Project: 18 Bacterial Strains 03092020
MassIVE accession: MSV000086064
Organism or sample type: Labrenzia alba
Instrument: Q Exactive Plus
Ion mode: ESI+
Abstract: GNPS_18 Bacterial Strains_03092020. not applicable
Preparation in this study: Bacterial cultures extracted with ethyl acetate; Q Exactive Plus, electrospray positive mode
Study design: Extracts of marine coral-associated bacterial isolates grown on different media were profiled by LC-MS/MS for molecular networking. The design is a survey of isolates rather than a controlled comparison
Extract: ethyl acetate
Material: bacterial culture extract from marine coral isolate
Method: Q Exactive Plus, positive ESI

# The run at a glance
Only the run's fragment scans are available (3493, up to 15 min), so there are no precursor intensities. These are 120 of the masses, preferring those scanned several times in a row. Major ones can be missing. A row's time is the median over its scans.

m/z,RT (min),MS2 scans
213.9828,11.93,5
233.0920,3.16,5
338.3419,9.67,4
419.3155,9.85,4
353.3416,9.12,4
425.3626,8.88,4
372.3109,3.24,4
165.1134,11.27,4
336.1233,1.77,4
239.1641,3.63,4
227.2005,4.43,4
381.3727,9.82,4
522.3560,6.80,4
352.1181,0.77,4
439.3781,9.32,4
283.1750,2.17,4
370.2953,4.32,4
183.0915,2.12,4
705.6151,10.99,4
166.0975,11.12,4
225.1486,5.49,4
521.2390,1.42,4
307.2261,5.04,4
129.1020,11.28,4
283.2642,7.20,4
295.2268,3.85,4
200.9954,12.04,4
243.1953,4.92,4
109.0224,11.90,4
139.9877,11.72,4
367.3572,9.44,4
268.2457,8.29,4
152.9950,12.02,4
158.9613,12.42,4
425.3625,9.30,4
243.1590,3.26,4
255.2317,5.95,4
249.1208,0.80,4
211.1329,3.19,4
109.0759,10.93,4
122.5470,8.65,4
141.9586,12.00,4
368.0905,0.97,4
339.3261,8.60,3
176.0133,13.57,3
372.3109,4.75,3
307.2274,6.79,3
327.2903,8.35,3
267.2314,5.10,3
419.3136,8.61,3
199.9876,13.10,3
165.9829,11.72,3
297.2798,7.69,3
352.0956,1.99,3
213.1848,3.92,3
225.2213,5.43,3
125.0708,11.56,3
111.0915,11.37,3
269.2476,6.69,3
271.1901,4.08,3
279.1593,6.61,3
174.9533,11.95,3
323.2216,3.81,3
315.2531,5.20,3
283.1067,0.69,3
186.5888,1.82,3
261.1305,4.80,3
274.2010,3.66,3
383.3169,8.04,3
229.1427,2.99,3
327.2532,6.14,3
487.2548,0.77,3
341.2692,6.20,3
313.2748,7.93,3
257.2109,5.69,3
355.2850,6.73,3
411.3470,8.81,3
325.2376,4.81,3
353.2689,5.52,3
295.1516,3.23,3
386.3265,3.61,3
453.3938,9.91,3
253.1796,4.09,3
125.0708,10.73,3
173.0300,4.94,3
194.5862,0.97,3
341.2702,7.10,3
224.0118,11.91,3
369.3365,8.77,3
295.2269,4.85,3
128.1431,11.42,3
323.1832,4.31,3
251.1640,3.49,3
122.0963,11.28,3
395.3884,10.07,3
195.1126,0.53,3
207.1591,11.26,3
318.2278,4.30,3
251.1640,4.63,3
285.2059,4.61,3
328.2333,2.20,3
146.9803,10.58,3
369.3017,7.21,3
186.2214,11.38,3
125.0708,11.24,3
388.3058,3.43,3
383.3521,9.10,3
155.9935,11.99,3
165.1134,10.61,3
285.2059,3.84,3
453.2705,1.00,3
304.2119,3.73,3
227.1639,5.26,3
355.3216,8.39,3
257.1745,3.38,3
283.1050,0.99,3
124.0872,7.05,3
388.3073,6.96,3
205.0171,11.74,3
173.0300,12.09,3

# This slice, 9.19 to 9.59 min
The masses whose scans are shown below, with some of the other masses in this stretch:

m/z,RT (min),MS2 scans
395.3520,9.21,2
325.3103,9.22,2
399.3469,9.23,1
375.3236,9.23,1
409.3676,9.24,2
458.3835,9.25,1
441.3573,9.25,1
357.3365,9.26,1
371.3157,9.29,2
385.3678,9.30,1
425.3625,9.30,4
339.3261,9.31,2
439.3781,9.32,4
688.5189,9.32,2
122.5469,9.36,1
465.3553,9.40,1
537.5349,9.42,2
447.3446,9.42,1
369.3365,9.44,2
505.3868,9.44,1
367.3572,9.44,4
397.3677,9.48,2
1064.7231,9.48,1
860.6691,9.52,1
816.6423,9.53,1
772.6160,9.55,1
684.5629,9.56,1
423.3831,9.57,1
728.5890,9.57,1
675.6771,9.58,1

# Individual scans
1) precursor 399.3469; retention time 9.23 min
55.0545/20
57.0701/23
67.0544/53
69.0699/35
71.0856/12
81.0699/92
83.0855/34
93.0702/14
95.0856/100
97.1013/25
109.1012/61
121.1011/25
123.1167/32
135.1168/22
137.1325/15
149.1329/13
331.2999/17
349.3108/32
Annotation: Peaks explained: 109.1012 C8H13+, 95.0856 C7H11+, 81.0699 C6H9+, 67.0544 C5H7+. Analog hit: MG 24:1 | [M+H]+ | delta -42.0470 | -C3H6. Formula C24H46O4, [M+H]+. Most simply C3H6 fewer (shorter chain), position undetermined. The scaffold is a hypothesis.

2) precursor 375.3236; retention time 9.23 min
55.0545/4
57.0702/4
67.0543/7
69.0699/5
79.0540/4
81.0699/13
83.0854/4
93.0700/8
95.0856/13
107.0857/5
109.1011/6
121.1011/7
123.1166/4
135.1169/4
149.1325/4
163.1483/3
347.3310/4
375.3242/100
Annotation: Composition C25H43O2+; not identified further. Estimated probability 1.00.

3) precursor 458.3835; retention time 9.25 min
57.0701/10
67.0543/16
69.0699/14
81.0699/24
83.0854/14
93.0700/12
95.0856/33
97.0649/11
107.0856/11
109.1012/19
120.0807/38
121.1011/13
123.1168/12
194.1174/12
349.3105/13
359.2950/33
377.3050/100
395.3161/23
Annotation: Best ion formula, uncertain: C26H52NO5+. This ion alone may not settle the call. Estimated probability 0.80.

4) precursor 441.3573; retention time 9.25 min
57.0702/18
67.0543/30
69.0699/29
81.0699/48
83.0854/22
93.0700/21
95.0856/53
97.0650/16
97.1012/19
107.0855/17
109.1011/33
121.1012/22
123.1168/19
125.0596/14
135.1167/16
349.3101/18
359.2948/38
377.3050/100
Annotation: Assigned ions: 377.3050 C24H41O3+, 359.2948 C24H39O2+, 109.1011 C8H13+, 95.0856 C7H11+, 81.0699 C6H9+, 67.0543 C5H7+. C26H49O5+; most likely C26H48O5 as [M+H]+. No structure assigned. Estimated probability 0.94.

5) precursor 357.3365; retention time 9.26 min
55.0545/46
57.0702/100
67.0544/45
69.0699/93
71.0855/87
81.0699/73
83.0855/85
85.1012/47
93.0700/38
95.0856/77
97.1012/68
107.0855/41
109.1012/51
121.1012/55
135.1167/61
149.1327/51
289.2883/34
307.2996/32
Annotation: Assigned ions: 69.0699 C5H9+, 57.0702 C4H9+. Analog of Methyl 12-hydroxyoctadecanoate (CCCCCCC(O)CCCCCCCCCCC(=O)OC); mass difference +42.0470, +C3H6. Likely C22H44O3, observed as [M+H]+. Likely change: C3H6 more (longer chain).

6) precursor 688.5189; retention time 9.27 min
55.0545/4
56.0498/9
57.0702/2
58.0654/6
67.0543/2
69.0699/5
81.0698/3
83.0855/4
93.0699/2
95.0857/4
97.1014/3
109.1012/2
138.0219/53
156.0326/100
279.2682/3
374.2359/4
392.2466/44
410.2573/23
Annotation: Low-mass fragments fit 69.0699 C5H9+, 58.0654 C3H8N+, 56.0498 C3H6N+. Tentative formulas, best first: C38H74NO7S+, score 0.15. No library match.

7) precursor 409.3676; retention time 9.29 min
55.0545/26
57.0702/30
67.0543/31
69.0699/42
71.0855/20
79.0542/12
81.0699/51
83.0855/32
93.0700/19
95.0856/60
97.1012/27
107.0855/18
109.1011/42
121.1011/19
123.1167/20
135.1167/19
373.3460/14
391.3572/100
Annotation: Assigned product ions: 391.3572 C26H47O2+, 95.0856 C7H11+, 81.0699 C6H9+. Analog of FA 22:1; mass difference +70.0419, +C4H6O. That gives C26H48O3 ([M+H]+). Treat the relationship as a lead only.

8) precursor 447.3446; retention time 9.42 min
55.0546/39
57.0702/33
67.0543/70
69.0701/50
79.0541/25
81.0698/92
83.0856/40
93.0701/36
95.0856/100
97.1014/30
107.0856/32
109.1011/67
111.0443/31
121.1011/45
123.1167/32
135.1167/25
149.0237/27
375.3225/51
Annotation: Low-mass fragments fit 109.1011 C8H13+, 95.0856 C7H11+, 81.0698 C6H9+, 69.0701 C5H9+, 67.0543 C5H7+. Tentative formulas, best first: C23H47N2O6+, score 0.15. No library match.

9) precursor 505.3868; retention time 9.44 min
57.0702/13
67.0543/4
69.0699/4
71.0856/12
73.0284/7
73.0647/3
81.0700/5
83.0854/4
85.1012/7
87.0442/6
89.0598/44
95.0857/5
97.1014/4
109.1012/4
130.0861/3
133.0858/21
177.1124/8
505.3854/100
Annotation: Low-mass fragments fit 89.0598 C4H9O2+, 85.1012 C6H13+, 73.0284 C3H5O2+, 71.0856 C5H11+, 57.0702 C4H9+. Formula: undetermined. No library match.

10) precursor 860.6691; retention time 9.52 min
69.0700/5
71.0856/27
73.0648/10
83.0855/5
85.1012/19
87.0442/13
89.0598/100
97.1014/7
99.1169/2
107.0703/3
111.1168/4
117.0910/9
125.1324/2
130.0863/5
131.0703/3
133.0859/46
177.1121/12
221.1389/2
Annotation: [M+NH4]+ of C44H90O14; a weak lead is CCCCCCCCCCCCCCCCCCOCCOCCOCCOCCOCCOCCOCCOCCOCCOCCOCCOCCOCCO or something close to it. Estimated probability 0.51.

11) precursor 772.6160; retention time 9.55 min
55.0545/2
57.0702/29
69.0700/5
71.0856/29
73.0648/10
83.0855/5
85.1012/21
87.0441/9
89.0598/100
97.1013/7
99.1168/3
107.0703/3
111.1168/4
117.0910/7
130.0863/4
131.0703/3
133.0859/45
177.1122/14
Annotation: Fragment formulas: 133.0859 C6H13O3+, 89.0598 C4H9O2+, 71.0856 C5H11+, 57.0702 C4H9+. [M+NH4]+ of C40H82O12; a weak lead is CCCCCCCCCCCCCCCCCCOCCOCCOCCOCCOCCOCCOCCOCCOCCOCCOCCO or something close to it. Estimated probability 0.59.

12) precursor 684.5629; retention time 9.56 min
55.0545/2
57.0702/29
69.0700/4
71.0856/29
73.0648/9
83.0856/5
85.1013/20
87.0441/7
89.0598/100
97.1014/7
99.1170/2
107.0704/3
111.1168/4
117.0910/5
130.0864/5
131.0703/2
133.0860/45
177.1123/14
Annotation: Assigned product ions: 71.0856 C5H11+, 57.0702 C4H9+. [M+NH4]+ of C36H74O10; a weak lead is CCCCCCCCCCCCCCCCCCOCCOCCOCCOCCOCCOCCOCCOCCOCCO or something close to it. Estimated probability 0.56.

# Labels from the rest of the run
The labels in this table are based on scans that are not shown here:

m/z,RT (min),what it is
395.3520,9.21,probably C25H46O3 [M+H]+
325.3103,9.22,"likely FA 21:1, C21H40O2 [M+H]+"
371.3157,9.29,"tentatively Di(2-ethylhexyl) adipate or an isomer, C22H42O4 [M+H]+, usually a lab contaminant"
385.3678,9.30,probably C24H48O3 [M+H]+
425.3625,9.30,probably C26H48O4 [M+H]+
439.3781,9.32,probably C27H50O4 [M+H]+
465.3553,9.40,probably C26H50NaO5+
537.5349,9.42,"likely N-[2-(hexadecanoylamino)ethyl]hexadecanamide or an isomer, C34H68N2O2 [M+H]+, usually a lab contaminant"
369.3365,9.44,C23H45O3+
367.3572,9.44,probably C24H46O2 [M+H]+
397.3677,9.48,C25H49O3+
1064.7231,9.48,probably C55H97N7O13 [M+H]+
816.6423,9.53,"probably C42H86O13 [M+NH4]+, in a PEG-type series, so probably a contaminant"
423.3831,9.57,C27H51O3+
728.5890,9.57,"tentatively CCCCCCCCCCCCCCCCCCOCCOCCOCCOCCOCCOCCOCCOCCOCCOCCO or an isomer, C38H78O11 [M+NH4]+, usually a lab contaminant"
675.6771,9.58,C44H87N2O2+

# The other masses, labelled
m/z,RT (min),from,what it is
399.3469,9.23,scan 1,probably C24H46O4 [M+H]+
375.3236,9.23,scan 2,C25H43O2+
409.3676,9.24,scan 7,probably C26H48O3 [M+H]+
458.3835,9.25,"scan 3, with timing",probably [M+NH4]+ of the molecule that gives 441.3573 (C26H48O5)
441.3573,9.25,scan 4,probably C26H48O5 [M+H]+
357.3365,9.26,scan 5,probably C22H44O3 [M+H]+
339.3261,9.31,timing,probably [M+H-H2O]+ of the molecule that gives 357.3365 (C22H44O3)
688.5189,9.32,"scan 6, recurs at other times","unassigned (perhaps background, or a peak's tail)"
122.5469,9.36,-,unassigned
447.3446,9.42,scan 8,unassigned
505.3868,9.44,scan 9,unassigned
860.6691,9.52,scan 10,"tentatively CCCCCCCCCCCCCCCCCCOCCOCCOCCOCCOCCOCCOCCOCCOCCOCCOCCOCCOCCO or an isomer, C44H90O14 [M+NH4]+, usually a lab contaminant"
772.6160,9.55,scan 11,"tentatively CCCCCCCCCCCCCCCCCCOCCOCCOCCOCCOCCOCCOCCOCCOCCOCCOCCO or an isomer, C40H82O12 [M+NH4]+, usually a lab contaminant"
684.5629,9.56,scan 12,"tentatively CCCCCCCCCCCCCCCCCCOCCOCCOCCOCCOCCOCCOCCOCCOCCO or an isomer, C36H74O10 [M+NH4]+, usually a lab contaminant"

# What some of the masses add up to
- At 9.25 min, 2 masses probably come from one molecule, C26H48O5: 441.3573 [M+H]+ and 458.3835 [M+NH4]+.
- At 9.26 min, 2 masses probably come from one molecule, C22H44O3: 357.3365 [M+H]+ and 339.3261 [M+H-H2O]+.